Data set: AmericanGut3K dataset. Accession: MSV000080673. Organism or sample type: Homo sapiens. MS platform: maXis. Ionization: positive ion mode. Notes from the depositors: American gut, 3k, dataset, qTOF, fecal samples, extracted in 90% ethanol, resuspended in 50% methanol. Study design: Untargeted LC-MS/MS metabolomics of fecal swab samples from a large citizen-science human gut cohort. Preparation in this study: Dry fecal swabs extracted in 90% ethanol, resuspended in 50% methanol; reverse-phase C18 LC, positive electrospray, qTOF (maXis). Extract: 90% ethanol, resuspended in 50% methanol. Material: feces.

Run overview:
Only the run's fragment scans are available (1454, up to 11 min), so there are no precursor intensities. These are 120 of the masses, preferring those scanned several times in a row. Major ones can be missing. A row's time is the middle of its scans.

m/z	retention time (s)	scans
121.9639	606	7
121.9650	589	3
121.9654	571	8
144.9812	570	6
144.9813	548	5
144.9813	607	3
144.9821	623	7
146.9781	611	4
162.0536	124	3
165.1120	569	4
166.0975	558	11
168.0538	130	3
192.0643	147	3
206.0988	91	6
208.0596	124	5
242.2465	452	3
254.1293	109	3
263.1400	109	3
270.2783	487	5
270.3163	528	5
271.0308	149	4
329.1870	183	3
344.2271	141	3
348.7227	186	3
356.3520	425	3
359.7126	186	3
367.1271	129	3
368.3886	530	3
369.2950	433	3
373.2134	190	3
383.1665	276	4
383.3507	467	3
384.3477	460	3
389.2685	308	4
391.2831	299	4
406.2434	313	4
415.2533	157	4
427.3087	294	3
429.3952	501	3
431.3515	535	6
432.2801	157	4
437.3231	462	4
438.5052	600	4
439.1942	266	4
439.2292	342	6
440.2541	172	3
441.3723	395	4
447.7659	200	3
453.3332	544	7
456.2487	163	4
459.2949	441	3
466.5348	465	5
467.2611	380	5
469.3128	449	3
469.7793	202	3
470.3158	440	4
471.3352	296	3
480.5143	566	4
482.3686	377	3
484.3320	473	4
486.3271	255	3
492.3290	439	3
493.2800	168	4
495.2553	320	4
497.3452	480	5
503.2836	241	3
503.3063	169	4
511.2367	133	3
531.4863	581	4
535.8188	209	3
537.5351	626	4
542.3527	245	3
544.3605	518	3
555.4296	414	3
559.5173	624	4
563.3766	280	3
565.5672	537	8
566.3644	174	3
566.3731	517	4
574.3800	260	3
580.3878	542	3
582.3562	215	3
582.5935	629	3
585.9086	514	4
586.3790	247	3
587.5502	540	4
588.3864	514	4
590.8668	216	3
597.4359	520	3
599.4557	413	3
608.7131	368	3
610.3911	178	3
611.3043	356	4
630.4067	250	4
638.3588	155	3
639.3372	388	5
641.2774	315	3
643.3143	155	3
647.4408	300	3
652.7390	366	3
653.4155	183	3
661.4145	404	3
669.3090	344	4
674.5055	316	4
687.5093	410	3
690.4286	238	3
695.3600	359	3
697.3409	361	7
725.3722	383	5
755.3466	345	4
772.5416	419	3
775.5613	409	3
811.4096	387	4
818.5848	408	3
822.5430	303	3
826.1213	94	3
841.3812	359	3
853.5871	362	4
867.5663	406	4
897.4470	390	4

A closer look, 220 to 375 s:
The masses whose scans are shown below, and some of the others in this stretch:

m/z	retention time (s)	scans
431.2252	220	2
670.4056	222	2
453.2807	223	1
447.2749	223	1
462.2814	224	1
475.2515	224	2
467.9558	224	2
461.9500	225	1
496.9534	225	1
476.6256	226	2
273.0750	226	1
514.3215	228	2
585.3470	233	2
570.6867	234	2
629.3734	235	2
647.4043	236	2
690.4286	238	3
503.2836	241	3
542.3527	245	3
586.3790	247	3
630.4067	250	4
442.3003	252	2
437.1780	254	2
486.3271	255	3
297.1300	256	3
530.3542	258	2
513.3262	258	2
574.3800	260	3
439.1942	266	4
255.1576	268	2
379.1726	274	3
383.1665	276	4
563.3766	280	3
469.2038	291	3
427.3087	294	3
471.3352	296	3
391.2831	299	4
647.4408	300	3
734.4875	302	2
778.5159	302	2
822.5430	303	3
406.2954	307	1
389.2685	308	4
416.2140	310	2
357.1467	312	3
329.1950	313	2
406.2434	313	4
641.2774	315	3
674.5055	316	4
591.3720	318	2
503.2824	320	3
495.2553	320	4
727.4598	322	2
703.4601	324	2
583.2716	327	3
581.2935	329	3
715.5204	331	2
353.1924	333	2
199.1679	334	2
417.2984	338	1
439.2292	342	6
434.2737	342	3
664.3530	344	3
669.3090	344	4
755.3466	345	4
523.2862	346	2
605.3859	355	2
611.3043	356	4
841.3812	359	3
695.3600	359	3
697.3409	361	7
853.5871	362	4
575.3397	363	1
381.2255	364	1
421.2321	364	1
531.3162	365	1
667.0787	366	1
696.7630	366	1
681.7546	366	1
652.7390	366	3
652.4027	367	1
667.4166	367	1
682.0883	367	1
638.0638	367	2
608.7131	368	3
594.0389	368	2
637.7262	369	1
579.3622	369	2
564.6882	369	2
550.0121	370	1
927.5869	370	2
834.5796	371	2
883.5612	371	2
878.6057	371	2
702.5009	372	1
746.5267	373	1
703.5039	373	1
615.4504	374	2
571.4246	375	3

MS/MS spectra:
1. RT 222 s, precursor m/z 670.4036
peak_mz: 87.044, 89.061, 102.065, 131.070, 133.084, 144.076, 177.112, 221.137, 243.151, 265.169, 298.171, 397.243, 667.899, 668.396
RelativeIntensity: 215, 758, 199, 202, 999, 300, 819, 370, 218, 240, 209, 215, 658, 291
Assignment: Tentative composition C31H60NO14+. A better scan would help confirm this.

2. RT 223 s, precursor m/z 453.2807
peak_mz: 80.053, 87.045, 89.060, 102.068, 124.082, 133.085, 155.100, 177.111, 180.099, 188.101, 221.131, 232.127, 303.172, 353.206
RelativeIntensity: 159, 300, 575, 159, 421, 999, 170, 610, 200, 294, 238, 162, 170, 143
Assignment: Small ions: 89.060 C4H9O2+, 87.045 C4H7O2+. Often a marker: 89.060 (polyethylene glycol unit); isomers are possible. Formula: undetermined. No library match.

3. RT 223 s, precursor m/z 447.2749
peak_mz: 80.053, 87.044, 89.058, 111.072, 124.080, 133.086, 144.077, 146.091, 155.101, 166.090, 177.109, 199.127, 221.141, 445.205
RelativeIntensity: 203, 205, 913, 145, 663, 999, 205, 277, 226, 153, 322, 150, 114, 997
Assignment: Tentative composition C26H39O6+. A better scan would help confirm this. Some main peaks are unassigned, so the spectrum may be mixed.

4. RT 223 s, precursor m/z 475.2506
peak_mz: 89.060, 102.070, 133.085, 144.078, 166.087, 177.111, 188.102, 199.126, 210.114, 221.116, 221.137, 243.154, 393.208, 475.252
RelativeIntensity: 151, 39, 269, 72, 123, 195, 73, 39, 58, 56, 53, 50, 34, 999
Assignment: Likely formula C21H40O10 ([M+Na]+, ion C21H40NaO10+). Another ion of the same compound would help confirm this.
Fragment ions: 89.060 C4H9O2+ | 133.085 C6H13O3+ | 177.111 C8H17O4+ | 221.137 C10H21O5+ | 393.208 C16H34NaO9+ (C5H6O lost) | 475.252 C21H40NaO10+ precursor

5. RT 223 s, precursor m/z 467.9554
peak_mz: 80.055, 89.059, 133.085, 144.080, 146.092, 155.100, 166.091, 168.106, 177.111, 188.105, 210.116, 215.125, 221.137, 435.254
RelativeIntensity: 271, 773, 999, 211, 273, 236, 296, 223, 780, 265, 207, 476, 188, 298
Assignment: Small ions: 146.092 C5H12N3O2+, 89.059 C4H9O2+. Often a marker: 89.059 (polyethylene glycol unit); isomers are possible. Formula: undetermined. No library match.

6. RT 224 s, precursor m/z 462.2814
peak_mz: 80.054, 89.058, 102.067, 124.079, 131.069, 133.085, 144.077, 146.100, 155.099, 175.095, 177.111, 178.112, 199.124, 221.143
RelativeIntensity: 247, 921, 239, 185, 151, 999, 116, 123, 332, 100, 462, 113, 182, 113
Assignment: Tentative composition C26H40NO6+. A better scan would help confirm this.

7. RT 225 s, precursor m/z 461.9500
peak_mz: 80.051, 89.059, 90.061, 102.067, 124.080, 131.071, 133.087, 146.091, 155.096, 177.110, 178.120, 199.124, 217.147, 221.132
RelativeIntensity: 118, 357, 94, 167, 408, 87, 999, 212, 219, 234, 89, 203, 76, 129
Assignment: Small ions: 146.091 C5H12N3O2+, 133.087 C6H13O3+, 131.071 C6H11O3+, 89.059 C4H9O2+. Often a marker: 133.087 (polyethylene glycol unit), 89.059 (polyethylene glycol unit); isomers are possible. Formula: undetermined. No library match.

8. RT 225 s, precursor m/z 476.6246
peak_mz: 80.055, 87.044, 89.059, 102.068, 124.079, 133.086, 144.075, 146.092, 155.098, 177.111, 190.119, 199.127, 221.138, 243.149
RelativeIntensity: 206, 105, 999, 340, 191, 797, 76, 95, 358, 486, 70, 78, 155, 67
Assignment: Small ions: 146.092 C5H12N3O2+, 144.075 C5H10N3O2+, 89.059 C4H9O2+, 87.044 C4H7O2+. Often a marker: 89.059 (polyethylene glycol unit); isomers are possible. Formula: undetermined. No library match.

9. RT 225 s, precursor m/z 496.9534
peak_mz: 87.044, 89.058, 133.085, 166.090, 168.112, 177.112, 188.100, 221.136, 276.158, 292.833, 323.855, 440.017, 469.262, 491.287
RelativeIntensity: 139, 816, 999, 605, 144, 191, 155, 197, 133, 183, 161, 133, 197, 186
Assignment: Small ions: 168.112 C8H14N3O+, 87.044 C4H7O2+. Formula: undetermined. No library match.

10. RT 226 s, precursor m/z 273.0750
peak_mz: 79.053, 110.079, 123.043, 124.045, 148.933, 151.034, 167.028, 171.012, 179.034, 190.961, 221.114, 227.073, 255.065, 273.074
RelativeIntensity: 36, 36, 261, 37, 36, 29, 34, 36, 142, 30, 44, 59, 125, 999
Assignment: Likely formula C15H12O5 ([M+H]+, ion C15H13O5+).
Fragment ions: 123.043 C7H7O2+ | 179.034 C9H7O4+ (C6H6O lost) | 255.065 C15H11O4+ (H2O lost) | 273.074 C15H13O5+ precursor

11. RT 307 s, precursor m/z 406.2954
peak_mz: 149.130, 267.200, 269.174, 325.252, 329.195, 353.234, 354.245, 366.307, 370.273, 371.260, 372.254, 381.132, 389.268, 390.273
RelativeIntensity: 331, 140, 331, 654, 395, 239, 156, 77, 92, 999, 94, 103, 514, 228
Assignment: Composition C24H40NO4+; not identified further. Likely class: Steroids and steroid derivatives.
Structure candidates for C24H36O4 [M+NH4]+, most likely first: 3,12-Diketocholanic acid, CC(CCC(=O)O)C1CCC2C3CCC4CC(=O)CCC4(C)C3CC(=O)C12C (0.19) | 3,7-Diketocholanic acid, CC(CCC(=O)O)C1CCC2C3C(=O)CC4CC(=O)CCC4(C)C3CCC12C (0.05) | not listed (0.76)
Fragment ions: 269.174 C15H25O4+ | 325.252 C23H33O+ | 370.273 C24H36NO2+ (2 H2O lost) | 371.260 C24H35O3+ (H2O + NH3 lost) | 372.254 C23H34NO3+ | 389.268 C24H37O4+ (NH3 lost)

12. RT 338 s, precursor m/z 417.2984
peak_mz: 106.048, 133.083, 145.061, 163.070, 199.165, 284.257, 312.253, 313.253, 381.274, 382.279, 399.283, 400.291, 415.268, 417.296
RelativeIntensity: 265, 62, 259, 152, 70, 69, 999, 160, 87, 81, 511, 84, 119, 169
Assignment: Likely formula C21H40N2O6 ([M+H]+, ion C21H41N2O6+). Likely class: Carboxylic acids and derivatives.
Structure candidates for C21H40N2O6 [M+H]+, most likely first: CCCCCCCCCCCCCC(O)CC(=O)NCC(=O)NC(CO)C(=O)O (in silico) (0.20) | CC(C)CCCCCCCCCCC(O)CC(=O)NCC(=O)NC(CO)C(=O)O (in silico) (0.04) | not listed (0.76)
Fragment ions: 145.061 C5H9N2O3+ | 163.070 C5H11N2O4+ | 284.257 C17H34NO2+ | 312.253 C18H34NO3+ | 381.274 C21H37N2O4+ (2 H2O lost) | 399.283 C21H39N2O5+ (H2O lost) | 417.296 C21H41N2O6+ precursor

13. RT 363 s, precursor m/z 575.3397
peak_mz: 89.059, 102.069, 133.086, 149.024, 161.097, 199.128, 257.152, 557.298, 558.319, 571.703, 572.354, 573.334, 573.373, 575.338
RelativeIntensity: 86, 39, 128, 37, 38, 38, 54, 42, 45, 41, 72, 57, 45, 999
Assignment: Tentative composition C29H51O11+. A better scan would help confirm this.

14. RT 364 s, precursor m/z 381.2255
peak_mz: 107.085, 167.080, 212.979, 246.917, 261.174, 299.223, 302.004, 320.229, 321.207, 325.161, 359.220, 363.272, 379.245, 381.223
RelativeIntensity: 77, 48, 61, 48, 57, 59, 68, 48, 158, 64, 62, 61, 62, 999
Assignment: Tentative composition C19H34NaO6+. A better scan would help confirm this.

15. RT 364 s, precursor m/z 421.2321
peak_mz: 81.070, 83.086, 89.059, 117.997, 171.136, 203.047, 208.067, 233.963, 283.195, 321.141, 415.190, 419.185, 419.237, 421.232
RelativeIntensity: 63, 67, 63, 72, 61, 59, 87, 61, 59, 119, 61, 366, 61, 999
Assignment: Tentative composition C18H39NaO7P+.

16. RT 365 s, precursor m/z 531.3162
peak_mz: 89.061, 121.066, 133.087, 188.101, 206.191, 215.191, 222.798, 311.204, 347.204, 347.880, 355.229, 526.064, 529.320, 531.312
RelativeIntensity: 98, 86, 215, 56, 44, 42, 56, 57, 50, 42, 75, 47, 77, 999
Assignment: Small ions: 133.087 C6H13O3+. Often a marker: 133.087 (polyethylene glycol unit); isomers are possible. Formula: undetermined. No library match.

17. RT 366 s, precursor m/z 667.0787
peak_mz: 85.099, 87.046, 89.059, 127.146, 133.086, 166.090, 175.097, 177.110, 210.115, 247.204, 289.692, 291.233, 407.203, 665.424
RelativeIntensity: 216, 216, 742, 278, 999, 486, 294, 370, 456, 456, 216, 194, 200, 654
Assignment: Small ions: 133.086 C6H13O3+, 89.059 C4H9O2+. Often a marker: 133.086 (polyethylene glycol unit), 89.059 (polyethylene glycol unit); isomers are possible. Formula: undetermined. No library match.

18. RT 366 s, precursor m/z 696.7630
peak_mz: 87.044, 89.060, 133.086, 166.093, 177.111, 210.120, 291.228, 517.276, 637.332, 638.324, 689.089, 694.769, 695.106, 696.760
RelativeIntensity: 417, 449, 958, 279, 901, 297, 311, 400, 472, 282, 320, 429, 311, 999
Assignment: Small ions: 89.060 C4H9O2+, 87.044 C4H7O2+. Often a marker: 89.060 (polyethylene glycol unit); isomers are possible. Formula: undetermined. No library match.

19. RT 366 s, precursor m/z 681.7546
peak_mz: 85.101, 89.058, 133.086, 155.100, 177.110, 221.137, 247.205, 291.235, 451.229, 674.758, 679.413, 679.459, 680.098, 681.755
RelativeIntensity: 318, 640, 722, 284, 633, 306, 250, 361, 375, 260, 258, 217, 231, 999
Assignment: Small ions: 133.086 C6H13O3+, 85.101 C6H13+. Often a marker: 133.086 (polyethylene glycol unit); isomers are possible. Formula: undetermined. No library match.

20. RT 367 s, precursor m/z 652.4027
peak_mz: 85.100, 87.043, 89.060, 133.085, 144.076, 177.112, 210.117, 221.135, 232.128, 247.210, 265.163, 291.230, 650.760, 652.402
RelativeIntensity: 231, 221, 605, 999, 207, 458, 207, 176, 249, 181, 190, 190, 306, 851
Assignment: Tentative composition C35H58NO10+. The call may need more than this one scan.

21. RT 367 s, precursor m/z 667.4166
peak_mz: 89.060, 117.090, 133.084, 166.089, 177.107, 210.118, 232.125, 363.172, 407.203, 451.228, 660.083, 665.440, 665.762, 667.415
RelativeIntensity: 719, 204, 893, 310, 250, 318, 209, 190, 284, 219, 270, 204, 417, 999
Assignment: Small ions: 89.060 C4H9O2+. Often a marker: 89.060 (polyethylene glycol unit); isomers are possible. Formula: undetermined. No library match.

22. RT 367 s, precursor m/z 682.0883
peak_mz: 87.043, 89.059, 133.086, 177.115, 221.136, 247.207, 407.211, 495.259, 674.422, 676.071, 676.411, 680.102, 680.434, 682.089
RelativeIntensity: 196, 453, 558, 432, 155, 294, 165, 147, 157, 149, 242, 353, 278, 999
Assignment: Small ions: 133.086 C6H13O3+, 89.059 C4H9O2+, 87.043 C4H7O2+. Often a marker: 133.086 (polyethylene glycol unit), 89.059 (polyethylene glycol unit); isomers are possible. Formula: undetermined. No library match.

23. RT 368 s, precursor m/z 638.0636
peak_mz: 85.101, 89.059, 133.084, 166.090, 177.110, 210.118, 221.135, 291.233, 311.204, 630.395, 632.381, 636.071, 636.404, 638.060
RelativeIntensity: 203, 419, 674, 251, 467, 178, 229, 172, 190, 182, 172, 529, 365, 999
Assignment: Small ions: 89.059 C4H9O2+, 85.101 C6H13+. Often a marker: 89.059 (polyethylene glycol unit); isomers are possible. Formula: undetermined. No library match.

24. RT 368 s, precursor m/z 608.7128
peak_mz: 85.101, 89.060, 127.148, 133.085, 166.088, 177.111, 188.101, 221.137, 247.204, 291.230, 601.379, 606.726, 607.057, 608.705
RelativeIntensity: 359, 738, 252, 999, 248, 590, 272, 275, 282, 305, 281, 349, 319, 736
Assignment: Small ions: 127.148 C9H19+, 89.060 C4H9O2+, 85.101 C6H13+. Often a marker: 89.060 (polyethylene glycol unit); isomers are possible. Formula: undetermined. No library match.

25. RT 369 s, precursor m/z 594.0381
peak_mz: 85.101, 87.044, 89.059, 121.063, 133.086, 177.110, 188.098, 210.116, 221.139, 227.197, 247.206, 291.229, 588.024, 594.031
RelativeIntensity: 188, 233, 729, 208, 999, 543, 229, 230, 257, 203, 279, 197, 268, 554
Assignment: Small ions: 133.086 C6H13O3+, 89.059 C4H9O2+, 87.044 C4H7O2+, 85.101 C6H13+. Often a marker: 133.086 (polyethylene glycol unit), 89.059 (polyethylene glycol unit); isomers are possible. Formula: undetermined. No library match.

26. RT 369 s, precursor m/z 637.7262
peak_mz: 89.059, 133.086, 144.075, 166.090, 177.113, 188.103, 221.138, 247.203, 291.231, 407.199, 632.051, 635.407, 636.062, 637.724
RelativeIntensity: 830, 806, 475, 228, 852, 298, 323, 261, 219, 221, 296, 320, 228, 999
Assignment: Small ions: 89.059 C4H9O2+. Often a marker: 89.059 (polyethylene glycol unit); isomers are possible. Formula: undetermined. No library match.

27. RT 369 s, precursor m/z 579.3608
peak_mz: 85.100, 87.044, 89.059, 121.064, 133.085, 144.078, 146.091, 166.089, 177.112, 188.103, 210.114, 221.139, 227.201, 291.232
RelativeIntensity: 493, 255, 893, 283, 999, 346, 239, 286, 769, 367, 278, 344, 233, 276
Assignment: Small ions: 146.091 C5H12N3O2+, 89.059 C4H9O2+, 87.044 C4H7O2+, 85.100 C6H13+. Often a marker: 89.059 (polyethylene glycol unit); isomers are possible. Formula: undetermined. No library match.

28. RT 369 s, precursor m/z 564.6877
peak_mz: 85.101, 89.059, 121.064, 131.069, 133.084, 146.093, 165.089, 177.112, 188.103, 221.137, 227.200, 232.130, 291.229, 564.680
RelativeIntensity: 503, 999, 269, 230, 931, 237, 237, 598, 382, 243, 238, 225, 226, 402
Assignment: Small ions: 89.059 C4H9O2+, 85.101 C6H13+. Often a marker: 89.059 (polyethylene glycol unit); isomers are possible. Formula: undetermined. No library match.

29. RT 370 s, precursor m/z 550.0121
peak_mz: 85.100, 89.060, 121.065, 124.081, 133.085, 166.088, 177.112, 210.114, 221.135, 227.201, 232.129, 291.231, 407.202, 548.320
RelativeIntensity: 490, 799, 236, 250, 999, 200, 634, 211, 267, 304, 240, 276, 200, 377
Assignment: Small ions: 121.065 C8H9O+, 89.060 C4H9O2+, 85.100 C6H13+. Often a marker: 89.060 (polyethylene glycol unit); isomers are possible. Formula: undetermined. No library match.

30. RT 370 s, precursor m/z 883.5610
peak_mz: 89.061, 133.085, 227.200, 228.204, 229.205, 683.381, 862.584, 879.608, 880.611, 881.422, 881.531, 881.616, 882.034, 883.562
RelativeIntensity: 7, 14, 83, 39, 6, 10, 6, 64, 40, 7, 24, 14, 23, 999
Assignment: [M+Na]+ of C42H84O17; a weak lead is CCCCCCCCCCCC(=O)OCCOCCOCCOCCOCCOCCOCCOCCOCCOCCOCCOCCOCCOCCOCCO or something close to it.

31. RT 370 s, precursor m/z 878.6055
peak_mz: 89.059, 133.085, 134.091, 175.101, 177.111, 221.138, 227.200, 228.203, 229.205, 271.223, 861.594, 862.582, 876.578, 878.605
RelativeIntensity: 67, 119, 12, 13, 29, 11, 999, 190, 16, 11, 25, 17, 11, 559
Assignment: Appears at about the same time as scan 30, and together they fit one molecule, C42H84O17, as [M+Na]+ there and [M+NH4]+ here. Likely CCCCCCCCCCCC(=O)OCCOCCOCCOCCOCCOCCOCCOCCOCCOCCOCCOCCOCCOCCOCCO or a close isomer (C42H84O17, [M+NH4]+). Likely class: Fatty Acyls.
Fragment ions: 89.059 C4H9O2+ | 133.085 C6H13O3+ | 227.200 C14H27O2+ | 878.605 C42H88NO17+ precursor

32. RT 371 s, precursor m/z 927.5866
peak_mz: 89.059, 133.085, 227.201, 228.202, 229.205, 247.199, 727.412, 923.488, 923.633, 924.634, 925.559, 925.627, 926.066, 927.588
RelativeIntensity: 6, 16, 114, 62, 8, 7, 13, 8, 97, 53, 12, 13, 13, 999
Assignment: Tentative composition C44H88NaO18+. A better scan would help confirm this.

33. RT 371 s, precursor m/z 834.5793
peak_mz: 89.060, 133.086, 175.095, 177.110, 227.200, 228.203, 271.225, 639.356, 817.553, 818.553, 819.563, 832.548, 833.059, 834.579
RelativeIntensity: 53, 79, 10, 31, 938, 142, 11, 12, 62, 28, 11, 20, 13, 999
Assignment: Likely CCCCCCCCCCCC(=O)OCCOCCOCCOCCOCCOCCOCCOCCOCCOCCOCCOCCOCCOCCO or a close isomer (C40H80O16, [M+NH4]+).
Fragment ions: 89.060 C4H9O2+ | 133.086 C6H13O3+ | 227.200 C14H27O2+ | 817.553 C40H81O16+ (NH3 lost) | 834.579 C40H84NO16+ precursor

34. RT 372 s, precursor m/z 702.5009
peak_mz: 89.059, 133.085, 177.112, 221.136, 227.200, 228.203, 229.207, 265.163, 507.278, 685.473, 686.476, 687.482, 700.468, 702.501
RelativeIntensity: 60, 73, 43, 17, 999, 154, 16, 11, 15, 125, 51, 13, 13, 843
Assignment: Likely CCCCCCCCCCCC(=O)OCCOCCOCCOCCOCCOCCOCCOCCOCCOCCOCCO or a close isomer (C34H68O13, [M+NH4]+). Likely class: Fatty Acyls.
Fragment ions: 89.059 C4H9O2+ | 133.085 C6H13O3+ | 177.112 C8H17O4+ | 227.200 C14H27O2+ | 685.473 C34H69O13+ (NH3 lost) | 702.501 C34H72NO13+ precursor

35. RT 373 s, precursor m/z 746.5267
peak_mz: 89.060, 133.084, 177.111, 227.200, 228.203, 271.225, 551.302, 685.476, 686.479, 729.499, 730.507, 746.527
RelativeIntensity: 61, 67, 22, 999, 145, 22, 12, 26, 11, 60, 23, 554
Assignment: Likely CCCCCCCCCCCC(=O)OCCOCCOCCOCCOCCOCCOCCOCCOCCOCCOCCOCCO or a close isomer (C36H72O14, [M+NH4]+). Likely class: Fatty Acyls.
Fragment ions: 89.060 C4H9O2+ | 227.200 C14H27O2+ | 729.499 C36H73O14+ (NH3 lost) | 746.527 C36H76NO14+ precursor

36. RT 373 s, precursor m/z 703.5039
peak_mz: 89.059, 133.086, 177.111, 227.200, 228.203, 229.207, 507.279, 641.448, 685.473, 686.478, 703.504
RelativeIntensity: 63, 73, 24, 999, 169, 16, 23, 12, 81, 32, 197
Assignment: Likely formula C34H68O13 ([M+NH4]+, ion C34H72NO13+). The selected precursor is its M+1 isotope peak.

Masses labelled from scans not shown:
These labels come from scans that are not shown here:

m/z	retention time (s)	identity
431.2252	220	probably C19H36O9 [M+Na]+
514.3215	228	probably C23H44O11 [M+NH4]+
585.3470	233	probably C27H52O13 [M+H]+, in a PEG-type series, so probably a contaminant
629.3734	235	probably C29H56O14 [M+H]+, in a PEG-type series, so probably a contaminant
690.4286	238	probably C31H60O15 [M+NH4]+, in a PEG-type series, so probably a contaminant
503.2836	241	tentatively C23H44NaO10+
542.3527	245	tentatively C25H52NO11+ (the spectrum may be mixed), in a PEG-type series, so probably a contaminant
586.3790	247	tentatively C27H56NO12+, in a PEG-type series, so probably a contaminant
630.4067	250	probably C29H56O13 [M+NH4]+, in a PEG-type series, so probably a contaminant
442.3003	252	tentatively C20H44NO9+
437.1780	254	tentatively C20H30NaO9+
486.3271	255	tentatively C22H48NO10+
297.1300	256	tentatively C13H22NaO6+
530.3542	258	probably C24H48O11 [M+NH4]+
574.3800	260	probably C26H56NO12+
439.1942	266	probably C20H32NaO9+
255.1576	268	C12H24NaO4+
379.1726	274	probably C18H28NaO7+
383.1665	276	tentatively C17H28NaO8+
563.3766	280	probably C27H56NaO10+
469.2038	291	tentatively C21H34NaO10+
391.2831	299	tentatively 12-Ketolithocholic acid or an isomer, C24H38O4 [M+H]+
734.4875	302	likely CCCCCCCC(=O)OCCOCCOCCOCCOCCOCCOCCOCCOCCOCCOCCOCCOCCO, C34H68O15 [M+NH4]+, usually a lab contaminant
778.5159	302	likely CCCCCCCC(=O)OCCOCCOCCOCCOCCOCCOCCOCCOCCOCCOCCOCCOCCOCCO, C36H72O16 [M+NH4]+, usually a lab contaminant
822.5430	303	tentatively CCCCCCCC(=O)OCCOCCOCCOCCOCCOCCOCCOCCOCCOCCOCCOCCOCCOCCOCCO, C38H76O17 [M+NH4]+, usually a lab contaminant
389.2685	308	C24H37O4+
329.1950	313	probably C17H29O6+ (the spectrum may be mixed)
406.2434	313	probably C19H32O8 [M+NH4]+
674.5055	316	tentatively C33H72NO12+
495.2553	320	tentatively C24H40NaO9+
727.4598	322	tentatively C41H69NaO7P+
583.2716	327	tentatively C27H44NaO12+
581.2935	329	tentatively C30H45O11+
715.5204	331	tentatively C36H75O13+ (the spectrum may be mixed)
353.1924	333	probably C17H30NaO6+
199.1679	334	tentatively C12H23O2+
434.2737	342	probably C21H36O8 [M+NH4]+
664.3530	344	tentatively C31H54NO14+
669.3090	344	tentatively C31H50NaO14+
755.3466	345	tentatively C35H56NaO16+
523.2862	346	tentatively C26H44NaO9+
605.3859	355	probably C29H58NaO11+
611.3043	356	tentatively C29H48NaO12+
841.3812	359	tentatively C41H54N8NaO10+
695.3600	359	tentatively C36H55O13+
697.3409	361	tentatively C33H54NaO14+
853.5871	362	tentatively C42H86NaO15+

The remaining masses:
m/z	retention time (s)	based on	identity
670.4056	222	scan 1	tentatively C31H60NO14+, in a PEG-type series, so probably a contaminant
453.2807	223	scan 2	not assigned
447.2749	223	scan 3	tentatively C26H39O6+ (the spectrum may be mixed), in a PEG-type series, so probably a contaminant
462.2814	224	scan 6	tentatively C26H40NO6+
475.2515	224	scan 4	probably C21H40O10 [M+Na]+
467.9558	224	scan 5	not assigned
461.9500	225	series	probably an ethoxylated polymer, in a series with steps of C2H4O
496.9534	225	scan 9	not assigned
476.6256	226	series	probably an ethoxylated polymer, in a series with steps of C2H4O
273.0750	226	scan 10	probably C15H12O5 [M+H]+
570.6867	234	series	probably an ethoxylated polymer, in a series with steps of C2H4O
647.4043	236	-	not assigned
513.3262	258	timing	probably [M+H]+ of the molecule that gives 530.3542 (C24H48O11)
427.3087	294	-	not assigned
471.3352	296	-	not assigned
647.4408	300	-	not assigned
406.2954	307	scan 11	C24H40NO4+
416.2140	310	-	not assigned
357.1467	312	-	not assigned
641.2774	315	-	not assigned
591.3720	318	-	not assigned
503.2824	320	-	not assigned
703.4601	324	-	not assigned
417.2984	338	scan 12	probably C21H40N2O6 [M+H]+
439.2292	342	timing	probably [M+Na]+ of the molecule that gives 434.2737 (C21H36O8)
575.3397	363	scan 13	tentatively C29H51O11+
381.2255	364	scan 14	tentatively C19H34NaO6+
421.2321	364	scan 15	tentatively C18H39NaO7P+
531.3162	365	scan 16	not assigned
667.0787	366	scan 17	not assigned
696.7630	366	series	probably an ethoxylated polymer, in a series with steps of C2H4O
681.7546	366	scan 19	not assigned
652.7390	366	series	probably an ethoxylated polymer, in a series with steps of C2H4O
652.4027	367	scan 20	tentatively C35H58NO10+
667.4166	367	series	probably an ethoxylated polymer, in a series with steps of C2H4O
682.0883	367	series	probably an ethoxylated polymer, in a series with steps of C2H4O
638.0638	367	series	probably an ethoxylated polymer, in a series with steps of C2H4O
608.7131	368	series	probably an ethoxylated polymer, in a series with steps of C2H4O
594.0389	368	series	probably an ethoxylated polymer, in a series with steps of C2H4O
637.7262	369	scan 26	not assigned
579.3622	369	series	probably an ethoxylated polymer, in a series with steps of C2H4O
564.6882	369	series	probably an ethoxylated polymer, in a series with steps of C2H4O
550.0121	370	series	probably an ethoxylated polymer, in a series with steps of C2H4O
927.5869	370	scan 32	tentatively C44H88NaO18+
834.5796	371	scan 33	likely CCCCCCCCCCCC(=O)OCCOCCOCCOCCOCCOCCOCCOCCOCCOCCOCCOCCOCCOCCO or an isomer, C40H80O16 [M+NH4]+, usually a lab contaminant
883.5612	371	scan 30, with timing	probably [M+Na]+ of the molecule that gives 878.6057 (C42H84O17), usually a lab contaminant
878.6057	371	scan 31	likely CCCCCCCCCCCC(=O)OCCOCCOCCOCCOCCOCCOCCOCCOCCOCCOCCOCCOCCOCCOCCO or an isomer, C42H84O17 [M+NH4]+, usually a lab contaminant
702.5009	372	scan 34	likely CCCCCCCCCCCC(=O)OCCOCCOCCOCCOCCOCCOCCOCCOCCOCCOCCO or an isomer, C34H68O13 [M+NH4]+, usually a lab contaminant
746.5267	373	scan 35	likely CCCCCCCCCCCC(=O)OCCOCCOCCOCCOCCOCCOCCOCCOCCOCCOCCOCCO or an isomer, C36H72O14 [M+NH4]+, usually a lab contaminant
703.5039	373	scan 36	perhaps an isotope peak of C34H72NO13+, in a PEG-type series, so probably a contaminant
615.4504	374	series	probably an ethoxylated polymer, in a series with steps of C2H4O
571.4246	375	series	probably an ethoxylated polymer, in a series with steps of C2H4O

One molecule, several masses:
- At 258 s, 2 masses probably come from one molecule, C24H48O11: 530.3542 [M+NH4]+ and 513.3262 [M+H]+.
- At 342 s, 2 masses probably come from one molecule, C21H36O8: 434.2737 [M+NH4]+ and 439.2292 [M+Na]+.
- At 371 s, 2 masses probably come from one molecule, likely CCCCCCCCCCCC(=O)OCCOCCOCCOCCOCCOCCOCCOCCOCCOCCOCCOCCOCCOCCOCCO or an isomer (C42H84O17), usually a lab contaminant: 878.6057 [M+NH4]+ and 883.5612 [M+Na]+.